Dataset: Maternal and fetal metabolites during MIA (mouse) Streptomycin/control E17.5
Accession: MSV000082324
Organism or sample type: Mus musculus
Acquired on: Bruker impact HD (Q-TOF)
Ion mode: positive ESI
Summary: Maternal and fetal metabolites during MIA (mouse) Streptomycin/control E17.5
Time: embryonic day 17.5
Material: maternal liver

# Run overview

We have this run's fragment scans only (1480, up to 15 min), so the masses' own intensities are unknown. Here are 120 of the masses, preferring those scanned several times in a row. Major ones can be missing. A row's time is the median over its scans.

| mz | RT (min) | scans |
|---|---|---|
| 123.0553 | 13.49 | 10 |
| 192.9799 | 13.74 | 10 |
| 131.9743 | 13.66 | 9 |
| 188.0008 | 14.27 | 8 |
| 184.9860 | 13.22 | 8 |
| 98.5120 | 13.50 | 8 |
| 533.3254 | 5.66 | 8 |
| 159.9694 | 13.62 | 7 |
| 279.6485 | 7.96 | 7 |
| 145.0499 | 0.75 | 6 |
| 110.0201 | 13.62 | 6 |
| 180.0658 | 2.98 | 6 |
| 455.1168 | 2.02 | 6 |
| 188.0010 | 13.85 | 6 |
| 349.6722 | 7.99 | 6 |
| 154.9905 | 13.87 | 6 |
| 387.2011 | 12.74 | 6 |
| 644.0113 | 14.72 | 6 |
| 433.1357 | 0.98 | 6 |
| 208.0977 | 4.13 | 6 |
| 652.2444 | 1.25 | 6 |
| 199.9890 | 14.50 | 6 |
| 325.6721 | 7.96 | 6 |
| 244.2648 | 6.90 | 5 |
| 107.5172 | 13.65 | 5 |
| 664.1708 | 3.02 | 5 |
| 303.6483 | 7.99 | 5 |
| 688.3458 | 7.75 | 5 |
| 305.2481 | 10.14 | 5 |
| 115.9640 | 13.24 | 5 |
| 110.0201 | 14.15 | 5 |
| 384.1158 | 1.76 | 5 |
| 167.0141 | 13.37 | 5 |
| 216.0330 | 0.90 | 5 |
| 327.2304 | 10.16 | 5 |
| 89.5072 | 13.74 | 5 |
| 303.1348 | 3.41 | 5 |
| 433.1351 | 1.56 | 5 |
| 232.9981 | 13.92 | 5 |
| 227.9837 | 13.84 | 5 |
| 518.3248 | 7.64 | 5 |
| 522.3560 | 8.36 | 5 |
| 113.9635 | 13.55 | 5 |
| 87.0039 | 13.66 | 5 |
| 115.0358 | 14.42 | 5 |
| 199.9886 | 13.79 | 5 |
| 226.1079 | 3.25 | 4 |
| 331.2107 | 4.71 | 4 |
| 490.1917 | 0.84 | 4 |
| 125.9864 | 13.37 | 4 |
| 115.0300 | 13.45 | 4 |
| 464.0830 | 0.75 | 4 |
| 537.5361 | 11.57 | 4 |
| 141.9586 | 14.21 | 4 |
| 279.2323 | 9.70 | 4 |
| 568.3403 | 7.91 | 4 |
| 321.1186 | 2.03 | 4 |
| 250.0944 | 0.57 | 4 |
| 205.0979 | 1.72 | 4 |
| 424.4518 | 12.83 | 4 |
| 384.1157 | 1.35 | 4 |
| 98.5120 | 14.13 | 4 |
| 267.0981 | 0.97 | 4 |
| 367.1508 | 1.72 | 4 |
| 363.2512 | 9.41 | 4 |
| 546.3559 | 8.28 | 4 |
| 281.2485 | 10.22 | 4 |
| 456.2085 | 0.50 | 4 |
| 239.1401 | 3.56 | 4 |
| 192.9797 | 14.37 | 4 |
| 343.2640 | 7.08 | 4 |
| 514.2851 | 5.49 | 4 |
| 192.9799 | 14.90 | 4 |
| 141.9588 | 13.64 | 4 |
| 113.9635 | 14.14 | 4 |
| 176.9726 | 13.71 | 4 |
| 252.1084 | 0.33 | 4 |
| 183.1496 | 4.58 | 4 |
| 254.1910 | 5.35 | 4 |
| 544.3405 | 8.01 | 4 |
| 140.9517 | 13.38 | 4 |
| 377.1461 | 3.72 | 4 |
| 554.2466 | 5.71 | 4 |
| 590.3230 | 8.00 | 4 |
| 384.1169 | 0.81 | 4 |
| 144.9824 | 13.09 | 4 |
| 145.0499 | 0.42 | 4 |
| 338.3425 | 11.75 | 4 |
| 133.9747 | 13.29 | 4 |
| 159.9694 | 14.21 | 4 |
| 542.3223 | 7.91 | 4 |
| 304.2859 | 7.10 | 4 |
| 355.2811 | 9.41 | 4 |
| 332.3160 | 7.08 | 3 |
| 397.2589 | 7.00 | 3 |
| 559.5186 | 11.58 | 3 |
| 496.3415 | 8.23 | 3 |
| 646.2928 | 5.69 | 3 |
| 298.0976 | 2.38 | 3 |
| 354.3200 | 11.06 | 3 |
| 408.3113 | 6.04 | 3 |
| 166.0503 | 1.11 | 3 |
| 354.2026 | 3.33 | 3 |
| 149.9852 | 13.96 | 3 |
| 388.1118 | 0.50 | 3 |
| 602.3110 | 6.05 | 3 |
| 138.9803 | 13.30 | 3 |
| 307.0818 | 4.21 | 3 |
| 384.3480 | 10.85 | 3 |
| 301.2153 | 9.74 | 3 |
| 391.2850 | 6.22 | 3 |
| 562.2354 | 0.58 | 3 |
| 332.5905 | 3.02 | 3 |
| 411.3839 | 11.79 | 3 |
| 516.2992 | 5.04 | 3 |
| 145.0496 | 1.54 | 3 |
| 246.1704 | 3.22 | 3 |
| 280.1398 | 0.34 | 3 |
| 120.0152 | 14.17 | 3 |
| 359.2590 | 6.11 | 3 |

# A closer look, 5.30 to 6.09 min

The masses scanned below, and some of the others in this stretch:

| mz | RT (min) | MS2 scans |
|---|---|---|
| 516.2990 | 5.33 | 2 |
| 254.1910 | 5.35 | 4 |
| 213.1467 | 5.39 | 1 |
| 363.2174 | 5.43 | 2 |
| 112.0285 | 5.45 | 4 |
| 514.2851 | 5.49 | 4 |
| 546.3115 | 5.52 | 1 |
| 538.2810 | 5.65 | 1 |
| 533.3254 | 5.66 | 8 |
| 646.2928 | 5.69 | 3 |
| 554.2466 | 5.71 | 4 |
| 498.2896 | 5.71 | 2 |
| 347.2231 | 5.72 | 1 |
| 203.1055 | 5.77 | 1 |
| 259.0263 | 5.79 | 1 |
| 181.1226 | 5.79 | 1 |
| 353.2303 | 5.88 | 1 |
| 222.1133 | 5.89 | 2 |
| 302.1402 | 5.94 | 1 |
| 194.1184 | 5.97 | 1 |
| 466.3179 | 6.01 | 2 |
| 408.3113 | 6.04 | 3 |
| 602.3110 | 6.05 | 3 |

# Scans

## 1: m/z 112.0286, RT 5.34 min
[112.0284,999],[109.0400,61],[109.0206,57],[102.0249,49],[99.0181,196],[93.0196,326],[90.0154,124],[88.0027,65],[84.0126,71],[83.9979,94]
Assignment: Mass differences fit C2H4 to 83.9979.

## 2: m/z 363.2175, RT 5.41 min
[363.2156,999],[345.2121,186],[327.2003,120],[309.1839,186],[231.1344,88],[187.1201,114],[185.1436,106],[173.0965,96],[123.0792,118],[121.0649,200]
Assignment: Likely formula C21H30O5 ([M+H]+, ion C21H31O5+).

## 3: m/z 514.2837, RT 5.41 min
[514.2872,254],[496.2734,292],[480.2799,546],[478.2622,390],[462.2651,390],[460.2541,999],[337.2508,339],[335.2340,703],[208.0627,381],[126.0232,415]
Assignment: Composition C26H44NO7S+; not identified further. Class: Steroids and steroid derivatives.
Assigned peaks:
- 126.0232 C2H8NO3S+
- 208.0627 C7H14NO4S+
- 337.2508 C24H33O+
- 460.2541 C26H38NO4S+
- 478.2622 C26H40NO5S+
- 496.2734 C26H42NO6S+
- 514.2872 C26H44NO7S+ (precursor)

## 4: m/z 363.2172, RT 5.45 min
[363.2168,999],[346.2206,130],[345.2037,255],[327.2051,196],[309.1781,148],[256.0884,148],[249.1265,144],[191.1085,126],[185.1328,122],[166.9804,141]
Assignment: Likely formula C21H30O5 ([M+H]+, ion C21H31O5+).

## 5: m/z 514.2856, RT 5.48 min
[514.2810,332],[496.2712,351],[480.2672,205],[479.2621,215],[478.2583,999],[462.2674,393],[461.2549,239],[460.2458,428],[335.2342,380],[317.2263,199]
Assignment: Likely formula C26H43NO7S ([M+H]+, ion C26H44NO7S+).

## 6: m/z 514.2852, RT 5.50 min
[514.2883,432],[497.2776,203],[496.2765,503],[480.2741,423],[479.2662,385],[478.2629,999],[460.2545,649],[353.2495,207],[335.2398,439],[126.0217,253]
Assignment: [M+H]+ of C26H43NO7S; best candidate, uncertain: 7-oxo-taurodeoxycholate, CC(CCC(=O)NCCS(=O)(=O)O)C1CCC2C3C(=O)CC4CC(O)CCC4(C)C3CC(O)C12C. Class: Steroids and steroid derivatives.
Chance of each structure for C26H43NO7S [M+H]+:
- 7-oxo-taurodeoxycholate, CC(CCC(=O)NCCS(=O)(=O)O)C1CCC2C3C(=O)CC4CC(O)CCC4(C)C3CC(O)C12C (0.54)
- not listed (0.46)
Assigned peaks:
- 126.0217 C2H8NO3S+
- 460.2545 C26H38NO4S+
- 478.2629 C26H40NO5S+
- 496.2765 C26H42NO6S+
- 514.2883 C26H44NO7S+ (precursor)

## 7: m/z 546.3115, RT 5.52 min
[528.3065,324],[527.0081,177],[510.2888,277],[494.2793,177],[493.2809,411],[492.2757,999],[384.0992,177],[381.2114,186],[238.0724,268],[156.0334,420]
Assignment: Ion formula probably C27H48NO8S+.
Chance of each structure for C27H47NO8S [M+H]+:
- CC(CCC(=O)NC(CO)CS(=O)(=O)O)C1CCC2C3C(O)CC4CC(O)CCC4(C)C3CC(O)C12C (0.48)
- not listed (0.52)
Assigned peaks:
- 156.0334 C3H10NO4S+
- 238.0724 C11H12NO5+
- 381.2114 C21H33O4S+
- 510.2888 C27H44NO6S+

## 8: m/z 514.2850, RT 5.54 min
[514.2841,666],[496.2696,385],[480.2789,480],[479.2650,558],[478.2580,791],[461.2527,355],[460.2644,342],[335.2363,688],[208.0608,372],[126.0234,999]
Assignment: Composition C26H44NO7S+; not identified further.

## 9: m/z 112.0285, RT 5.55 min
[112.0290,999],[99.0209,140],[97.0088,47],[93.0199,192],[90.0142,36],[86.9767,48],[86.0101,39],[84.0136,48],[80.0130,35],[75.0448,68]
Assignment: Fragments with one fitting formula: 80.0130 C4H2NO+.

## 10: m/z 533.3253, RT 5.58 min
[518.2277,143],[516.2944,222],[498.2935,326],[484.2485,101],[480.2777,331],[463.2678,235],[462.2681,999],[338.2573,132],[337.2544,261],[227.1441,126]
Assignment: Level 3: C26H45NO7S | [M+NH4]+ | Taurocholic acid or isomer | CC(CCC(=O)NCCS(=O)(=O)O)C1CCC2C3C(O)CC4CC(O)CCC4(C)C3CC(O)C12C.
Assigned peaks:
- 227.1441 C16H19O+
- 462.2681 C26H40NO4S+
- 480.2777 C26H42NO5S+
- 498.2935 C26H44NO6S+

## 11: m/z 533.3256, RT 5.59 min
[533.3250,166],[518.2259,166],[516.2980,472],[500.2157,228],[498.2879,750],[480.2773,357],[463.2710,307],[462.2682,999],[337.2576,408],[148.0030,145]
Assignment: Likely Taurocholic acid, CC(CCC(=O)NCCS(=O)(=O)O)C1CCC2C3C(O)CC4CC(O)CCC4(C)C3CC(O)C12C or a close isomer (C26H45NO7S, [M+NH4]+).
Chance of each structure for C26H45NO7S [M+NH4]+:
- Taurocholic acid, CC(CCC(=O)NCCS(=O)(=O)O)C1CCC2C3C(O)CC4CC(O)CCC4(C)C3CC(O)C12C (0.38)
- CC(CCC(=O)NCCS(=O)(=O)O)C1CCC2C3(O)CCC4CC(O)CCC4(C)C3CC(O)C12C (0.09)
- CC(CCC(=O)NCCS(=O)(=O)O)C1CCC2C3C(O)CC4CC(O)CCC4(C)C3(O)CCC12C (0.05)
- CC1CC(O)CC2CC(O)C3C(CC(O)C4(C)C(C(C)CCC(=O)NCCS(=O)(=O)O)CCC34)C12 (0.05)
- CC(CCC(=O)NCCS(=O)(=O)O)C1C(O)CC2C3C(O)CC4CC(O)CCC4(C)C3CCC21C (0.04)
- not listed (0.39)
Assigned peaks:
- 462.2682 C26H40NO4S+
- 480.2773 C26H42NO5S+
- 498.2879 C26H44NO6S+
- 516.2980 C26H46NO7S+
- 533.3250 C26H49N2O7S+ (precursor)

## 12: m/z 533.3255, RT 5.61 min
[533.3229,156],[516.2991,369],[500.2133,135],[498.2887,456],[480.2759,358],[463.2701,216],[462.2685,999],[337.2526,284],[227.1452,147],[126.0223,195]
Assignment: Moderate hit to Taurocholic acid, CC(CCC(=O)NCCS(=O)(=O)O)C1CCC2C3C(O)CC4CC(O)CCC4(C)C3CC(O)C12C; C26H45NO7S as [M+NH4]+. The formula is firmer than the structure.
Assigned peaks:
- 126.0223 C2H8NO3S+
- 462.2685 C26H40NO4S+
- 480.2759 C26H42NO5S+
- 498.2887 C26H44NO6S+
- 516.2991 C26H46NO7S+
- 533.3229 C26H49N2O7S+ (precursor)

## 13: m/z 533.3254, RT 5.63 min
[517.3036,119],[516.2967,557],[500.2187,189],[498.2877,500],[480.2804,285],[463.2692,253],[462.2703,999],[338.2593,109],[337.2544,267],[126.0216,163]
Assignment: Formula C26H45NO7S, ion [M+NH4]+. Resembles Taurocholic acid (CC(CCC(=O)NCCS(=O)(=O)O)C1CCC2C3C(O)CC4CC(O)CCC4(C)C3CC(O)C12C) but not peak for peak; possibly an isomer.
Assigned peaks:
- 126.0216 C2H8NO3S+
- 462.2703 C26H40NO4S+
- 480.2804 C26H42NO5S+
- 498.2877 C26H44NO6S+
- 516.2967 C26H46NO7S+

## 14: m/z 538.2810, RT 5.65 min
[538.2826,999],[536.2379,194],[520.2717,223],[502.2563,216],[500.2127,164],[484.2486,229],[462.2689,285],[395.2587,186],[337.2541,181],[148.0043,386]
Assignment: Elutes with scan 11, and the two masses fit one molecule, C26H45NO7S, as [M+NH4]+ there and [M+Na]+ here. [M+Na]+ of C26H45NO7S. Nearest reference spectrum Taurocholic acid, CC(CCC(=O)NCCS(=O)(=O)O)C1CCC2C3C(O)CC4CC(O)CCC4(C)C3CC(O)C12C; the fit is partial, so an isomer is as likely. Could also be CC(CCC(=O)NCCS(=O)(=O)O)C1C(O)CC2C3C(O)CC4CC(O)CCC4(C)C3CCC21C.
Assigned peaks:
- 520.2717 C26H43NNaO6S+
- 538.2826 C26H45NNaO7S+ (precursor)

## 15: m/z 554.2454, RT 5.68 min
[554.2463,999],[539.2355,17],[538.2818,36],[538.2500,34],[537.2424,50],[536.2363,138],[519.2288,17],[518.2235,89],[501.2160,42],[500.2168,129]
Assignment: Tentative formulas, best first: C23H40NO14+, score 0.80; C30H34F2N3O5+, score 0.17. The first would be C23H39NO14 as [M+H]+. Assuming C23H40NO14+: fragments: 536.2363 C23H38NO13+, 518.2235 C23H36NO12+, 501.2160 C20H37O14+, 500.2168 C23H34NO11+. Mass differences fit H2O to 536.2363, 2 H2O to 518.2235, 3 H2O to 500.2168.

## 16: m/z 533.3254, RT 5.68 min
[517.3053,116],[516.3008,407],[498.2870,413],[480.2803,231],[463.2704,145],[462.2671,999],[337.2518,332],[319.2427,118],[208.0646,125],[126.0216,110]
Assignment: Level 3: C26H45NO7S | [M+NH4]+ | Taurocholic acid or isomer | CC(CCC(=O)NCCS(=O)(=O)O)C1CCC2C3C(O)CC4CC(O)CCC4(C)C3CC(O)C12C.
Assigned peaks:
- 126.0216 C2H8NO3S+
- 208.0646 C7H14NO4S+
- 462.2671 C26H40NO4S+
- 480.2803 C26H42NO5S+
- 498.2870 C26H44NO6S+
- 516.3008 C26H46NO7S+

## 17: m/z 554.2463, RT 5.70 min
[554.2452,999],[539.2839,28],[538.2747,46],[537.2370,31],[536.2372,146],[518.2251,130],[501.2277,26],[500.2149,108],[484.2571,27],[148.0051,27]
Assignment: Mass differences fit H2O to 536.2372, 2 H2O to 518.2251, 3 H2O to 500.2149.

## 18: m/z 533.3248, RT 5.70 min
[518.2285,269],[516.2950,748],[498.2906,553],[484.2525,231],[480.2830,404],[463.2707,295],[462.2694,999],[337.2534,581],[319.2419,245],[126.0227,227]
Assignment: Likely Taurocholic acid, CC(CCC(=O)NCCS(=O)(=O)O)C1CCC2C3C(O)CC4CC(O)CCC4(C)C3CC(O)C12C or a close isomer (C26H45NO7S, [M+NH4]+).
Chance of each structure for C26H45NO7S [M+NH4]+:
- Taurocholic acid, CC(CCC(=O)NCCS(=O)(=O)O)C1CCC2C3C(O)CC4CC(O)CCC4(C)C3CC(O)C12C (0.37)
- CC(CCC(=O)NCCS(=O)(=O)O)C1CCC2C3(O)CCC4CC(O)CCC4(C)C3CC(O)C12C (0.09)
- CC(CCC(=O)NCCS(=O)(=O)O)C1CCC2C3C(O)CC4CC(O)CCC4(C)C3(O)CCC12C (0.05)
- CC1CC(O)CC2CC(O)C3C(CC(O)C4(C)C(C(C)CCC(=O)NCCS(=O)(=O)O)CCC34)C12 (0.05)
- CC(CCC(=O)NCCS(=O)(=O)O)C1C(O)CC2C3C(O)CC4CC(O)CCC4(C)C3CCC21C (0.04)
- not listed (0.40)
Assigned peaks:
- 126.0227 C2H8NO3S+
- 462.2694 C26H40NO4S+
- 498.2906 C26H44NO6S+

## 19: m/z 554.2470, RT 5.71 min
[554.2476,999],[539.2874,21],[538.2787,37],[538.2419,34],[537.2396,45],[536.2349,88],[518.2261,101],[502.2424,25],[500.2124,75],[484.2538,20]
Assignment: Mass differences fit H2O to 536.2349, 2 H2O to 518.2261.

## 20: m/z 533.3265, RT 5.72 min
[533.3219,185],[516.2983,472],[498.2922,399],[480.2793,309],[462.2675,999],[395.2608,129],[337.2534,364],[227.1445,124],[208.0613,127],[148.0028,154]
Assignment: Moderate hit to Taurocholic acid, CC(CCC(=O)NCCS(=O)(=O)O)C1CCC2C3C(O)CC4CC(O)CCC4(C)C3CC(O)C12C; C26H45NO7S as [M+NH4]+. The formula is firmer than the structure.
Assigned peaks:
- 208.0613 C10H10NO4+
- 227.1445 C16H19O+
- 462.2675 C26H40NO4S+
- 480.2793 C26H42NO5S+
- 498.2922 C26H44NO6S+
- 516.2983 C26H46NO7S+
- 533.3219 C26H49N2O7S+ (precursor)

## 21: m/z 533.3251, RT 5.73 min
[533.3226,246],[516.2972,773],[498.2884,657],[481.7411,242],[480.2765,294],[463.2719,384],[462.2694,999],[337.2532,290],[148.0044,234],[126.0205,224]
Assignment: Likely Taurocholic acid, CC(CCC(=O)NCCS(=O)(=O)O)C1CCC2C3C(O)CC4CC(O)CCC4(C)C3CC(O)C12C or a close isomer (C26H45NO7S, [M+NH4]+).
Chance of each structure for C26H45NO7S [M+NH4]+:
- Taurocholic acid, CC(CCC(=O)NCCS(=O)(=O)O)C1CCC2C3C(O)CC4CC(O)CCC4(C)C3CC(O)C12C (0.37)
- CC(CCC(=O)NCCS(=O)(=O)O)C1CCC2C3(O)CCC4CC(O)CCC4(C)C3CC(O)C12C (0.09)
- CC(CCC(=O)NCCS(=O)(=O)O)C1CCC2C3C(O)CC4CC(O)CCC4(C)C3(O)CCC12C (0.05)
- CC1CC(O)CC2CC(O)C3C(CC(O)C4(C)C(C(C)CCC(=O)NCCS(=O)(=O)O)CCC34)C12 (0.05)
- CC(CCC(=O)NCCS(=O)(=O)O)C1C(O)CC2C3C(O)CC4CC(O)CCC4(C)C3CCC21C (0.04)
- not listed (0.40)
Assigned peaks:
- 462.2694 C26H40NO4S+
- 480.2765 C26H42NO5S+
- 498.2884 C26H44NO6S+
- 516.2972 C26H46NO7S+
- 533.3226 C26H49N2O7S+ (precursor)

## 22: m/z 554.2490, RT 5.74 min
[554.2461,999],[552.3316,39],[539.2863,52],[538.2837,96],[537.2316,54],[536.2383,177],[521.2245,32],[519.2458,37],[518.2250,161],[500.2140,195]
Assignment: Tentative formulas, best first: C25H42NNaO9P+, score 0.22. Mass differences fit H2O to 536.2383.

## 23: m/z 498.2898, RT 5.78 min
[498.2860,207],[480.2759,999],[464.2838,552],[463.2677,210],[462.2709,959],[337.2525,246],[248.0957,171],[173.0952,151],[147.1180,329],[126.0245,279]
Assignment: Elutes with scan 11, and the two masses fit one molecule, C26H45NO7S, as [M+NH4]+ there and [M+H-H2O]+ here. The ion is then C26H44NO6S+.
Assigned peaks:
- 147.1180 C11H15+
- 173.0952 C12H13O+
- 248.0957 C10H18NO4S+
- 337.2525 C24H33O+
- 462.2709 C26H40NO4S+
- 480.2759 C26H42NO5S+
- 498.2860 C26H44NO6S+ (precursor)

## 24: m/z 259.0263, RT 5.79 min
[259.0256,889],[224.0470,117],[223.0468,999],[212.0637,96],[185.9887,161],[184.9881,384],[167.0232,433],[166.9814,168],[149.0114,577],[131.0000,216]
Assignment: Likely metal adduct ion.

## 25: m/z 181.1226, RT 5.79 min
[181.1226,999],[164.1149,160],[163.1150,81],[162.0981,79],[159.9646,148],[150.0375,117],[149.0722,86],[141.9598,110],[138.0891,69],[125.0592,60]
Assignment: Ion formula probably C11H17O2+. The call may need more than this one scan.

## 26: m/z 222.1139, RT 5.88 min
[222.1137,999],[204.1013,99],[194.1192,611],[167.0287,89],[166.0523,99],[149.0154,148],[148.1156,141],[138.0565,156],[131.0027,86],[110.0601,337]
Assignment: Likely formula C12H15NO3 ([M+H]+, ion C12H16NO3+).
Chance of each structure for C12H15NO3 [M+H]+:
- CCC(C)C1C(=O)OCc2ccc(C=O)n21 (0.15)
- CC(C)CC1C(=O)OCc2ccc(C=O)n21 (0.06)
- [2-(pentanoylamino)phenyl] formate, CCCCC(=O)Nc1ccccc1OC=O (0.04)
- not listed (0.75)
Assigned peaks:
- 110.0601 C6H8NO+
- 138.0565 C7H8NO2+
- 194.1192 C11H16NO2+
- 204.1013 C12H14NO2+
- 222.1137 C12H16NO3+ (precursor)

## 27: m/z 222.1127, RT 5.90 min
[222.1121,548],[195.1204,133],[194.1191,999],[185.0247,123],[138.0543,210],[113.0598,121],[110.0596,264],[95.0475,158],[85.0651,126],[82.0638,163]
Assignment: Likely formula C12H15NO3 ([M+H]+, ion C12H16NO3+).
Chance of each structure for C12H15NO3 [M+H]+:
- CCC(C)C1C(=O)OCc2ccc(C=O)n21 (0.14)
- CC(C)CC1C(=O)OCc2ccc(C=O)n21 (0.07)
- not listed (0.79)
Assigned peaks:
- 85.0651 C5H9O+
- 110.0596 C6H8NO+
- 113.0598 C6H9O2+
- 138.0543 C7H8NO2+
- 194.1191 C11H16NO2+
- 222.1121 C12H16NO3+ (precursor)

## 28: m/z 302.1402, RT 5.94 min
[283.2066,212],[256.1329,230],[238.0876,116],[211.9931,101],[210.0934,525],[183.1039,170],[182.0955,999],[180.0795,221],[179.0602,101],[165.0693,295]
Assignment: Likely formula C17H19NO4 ([M+H]+, ion C17H20NO4+).
Chance of each structure for C17H19NO4 [M+H]+:
- COC(=O)C1=C(C)NC(C)=C(C(=O)OC)C1c1ccccc1 (0.31)
- COC(=O)Cc1[nH]cc(CCc2ccccc2)c1C(=O)OC (0.10)
- 2-(1,8-diethyl-4-oxo-9H-pyrano[3,4-b]indol-1-yl)acetic acid, CCc1cccc2c3c([nH]c12)C(CC)(CC(=O)O)OCC3=O (0.05)
- not listed (0.54)
Assigned peaks:
- 165.0693 C13H9+
- 182.0955 C13H12N+
- 210.0934 C14H12NO+
- 238.0876 C15H12NO2+
- 256.1329 C16H18NO2+

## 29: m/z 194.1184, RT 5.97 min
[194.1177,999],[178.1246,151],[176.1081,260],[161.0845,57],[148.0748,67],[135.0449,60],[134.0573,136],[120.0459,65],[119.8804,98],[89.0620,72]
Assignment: Likely formula C11H15NO2 ([M+H]+, ion C11H16NO2+).

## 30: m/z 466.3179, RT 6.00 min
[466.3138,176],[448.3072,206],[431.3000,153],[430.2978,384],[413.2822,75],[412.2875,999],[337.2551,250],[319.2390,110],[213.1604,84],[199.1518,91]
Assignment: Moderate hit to glycocholic acid, C1CC2(C)C(CC1O)CC(O)C1C2CC(O)C2(C)C(C(C)CCC(=O)NCC(=O)O)CCC12; C26H43NO6 as [M+H]+. The formula is firmer than the structure.
Assigned peaks:
- 337.2551 C24H33O+
- 412.2875 C26H38NO3+
- 430.2978 C26H40NO4+
- 448.3072 C26H42NO5+
- 466.3138 C26H44NO6+ (precursor)

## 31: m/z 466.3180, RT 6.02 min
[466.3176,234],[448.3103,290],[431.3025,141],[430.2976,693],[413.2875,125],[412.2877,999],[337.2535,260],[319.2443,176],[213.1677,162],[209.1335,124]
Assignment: C26H43NO6, [M+H]+: glycocholic acid or an isomer (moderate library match). CC(CCC(=O)NCC(=O)O)C1CCC2C3C(O)CC4CC(O)CCC4(C)C3CC(O)C12C.
Assigned peaks:
- 209.1335 C16H17+
- 319.2443 C24H31+
- 337.2535 C24H33O+
- 412.2877 C26H38NO3+
- 413.2875 C23H41O6+
- 430.2976 C26H40NO4+
- 448.3103 C26H42NO5+
- 466.3176 C26H44NO6+ (precursor)

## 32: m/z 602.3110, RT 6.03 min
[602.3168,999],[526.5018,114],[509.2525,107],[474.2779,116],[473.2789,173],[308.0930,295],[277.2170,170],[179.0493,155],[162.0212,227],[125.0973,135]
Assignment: Ion formula probably C28H48N3O9S+. The call may need more than this one scan.
Assigned peaks:
- 125.0973 C8H13O+
- 277.2170 C18H29O2+
- 602.3168 C28H48N3O9S+ (precursor)

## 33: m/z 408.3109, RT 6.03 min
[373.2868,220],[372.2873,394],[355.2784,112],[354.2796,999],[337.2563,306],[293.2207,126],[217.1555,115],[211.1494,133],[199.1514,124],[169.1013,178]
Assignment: Likely formula C24H41NO4 ([M+H]+, ion C24H42NO4+).

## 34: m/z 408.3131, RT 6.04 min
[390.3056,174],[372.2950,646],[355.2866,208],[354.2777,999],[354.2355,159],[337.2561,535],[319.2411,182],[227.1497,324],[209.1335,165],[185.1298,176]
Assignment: Likely formula C24H41NO4 ([M+H]+, ion C24H42NO4+). Class: Steroids and steroid derivatives.
Chance of each structure for C24H41NO4 [M+H]+:
- CC(CCC(N)=O)C1CCC2C3C(O)CC4CC(O)CCC4(C)C3CC(O)C12C (0.31)
- CC(CCC(N)=O)C1CCC2C3C(O)C(O)C4CC(O)CCC4(C)C3CCC12C (in silico) (0.07)
- CC(CCC(=O)O)C1CCC2C3C(O)CC4CC(N)CCC4(C)C3CC(O)C12C (0.04)
- not listed (0.58)
Assigned peaks:
- 209.1335 C16H17+
- 319.2411 C24H31+
- 337.2561 C24H33O+
- 355.2866 C21H39O4+

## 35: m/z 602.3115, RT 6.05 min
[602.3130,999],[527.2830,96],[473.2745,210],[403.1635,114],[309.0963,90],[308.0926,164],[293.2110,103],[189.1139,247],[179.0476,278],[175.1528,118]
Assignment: Ion formula probably C28H48N3O9S+. The call may need more than this one scan.
Assigned peaks:
- 175.1528 C10H23S+
- 179.0476 C5H11N2O3S+
- 189.1139 C9H17O4+
- 293.2110 C18H29O3+
- 473.2745 C24H41O9+
- 527.2830 C26H43N2O7S+
- 602.3130 C28H48N3O9S+ (precursor)

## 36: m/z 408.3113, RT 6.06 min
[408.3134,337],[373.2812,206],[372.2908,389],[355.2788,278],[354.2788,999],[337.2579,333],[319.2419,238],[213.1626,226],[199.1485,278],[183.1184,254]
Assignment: Likely formula C24H41NO4 ([M+H]+, ion C24H42NO4+).

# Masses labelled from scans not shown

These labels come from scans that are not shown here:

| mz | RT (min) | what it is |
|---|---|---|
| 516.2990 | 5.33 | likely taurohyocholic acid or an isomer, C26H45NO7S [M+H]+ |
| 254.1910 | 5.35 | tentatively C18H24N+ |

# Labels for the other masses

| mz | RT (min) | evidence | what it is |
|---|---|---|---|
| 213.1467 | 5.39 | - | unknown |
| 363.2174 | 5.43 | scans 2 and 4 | probably C21H30O5 [M+H]+ |
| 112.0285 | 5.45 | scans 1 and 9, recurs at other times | unknown (perhaps background, or a peak's tail) |
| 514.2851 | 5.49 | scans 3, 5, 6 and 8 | tentatively 7-oxo-taurodeoxycholate, C26H43NO7S [M+H]+ |
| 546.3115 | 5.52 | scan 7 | tentatively C27H48NO8S+ |
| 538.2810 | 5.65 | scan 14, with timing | probably [M+Na]+ of the molecule that gives 533.3254 (likely Taurocholic acid or an isomer) |
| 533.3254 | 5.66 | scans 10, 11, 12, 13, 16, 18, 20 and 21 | likely Taurocholic acid or an isomer, C26H45NO7S [M+NH4]+ |
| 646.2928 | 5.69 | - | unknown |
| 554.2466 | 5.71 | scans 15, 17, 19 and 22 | unknown |
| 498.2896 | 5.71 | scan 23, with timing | probably [M+H-H2O]+ of the molecule that gives 533.3254 (likely Taurocholic acid or an isomer) |
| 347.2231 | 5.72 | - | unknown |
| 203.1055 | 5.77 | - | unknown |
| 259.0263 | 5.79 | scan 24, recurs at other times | probably a metal adduct ion (perhaps background, or a peak's tail) |
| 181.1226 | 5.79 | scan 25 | tentatively C11H17O2+ |
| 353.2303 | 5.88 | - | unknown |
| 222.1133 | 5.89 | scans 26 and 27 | probably C12H15NO3 [M+H]+ |
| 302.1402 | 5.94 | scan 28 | probably C17H19NO4 [M+H]+ |
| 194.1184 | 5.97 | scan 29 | probably C11H15NO2 [M+H]+ |
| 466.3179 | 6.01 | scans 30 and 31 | tentatively glycocholic acid or an isomer, C26H43NO6 [M+H]+ |
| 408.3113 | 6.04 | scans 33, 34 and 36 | probably C24H41NO4 [M+H]+ |
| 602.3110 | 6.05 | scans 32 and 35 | tentatively C28H48N3O9S+ |

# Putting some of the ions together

- At 5.66 min, 3 masses probably come from one molecule, likely Taurocholic acid or an isomer (C26H45NO7S): 533.3254 [M+NH4]+, 538.2810 [M+Na]+ and 498.2896 [M+H-H2O]+.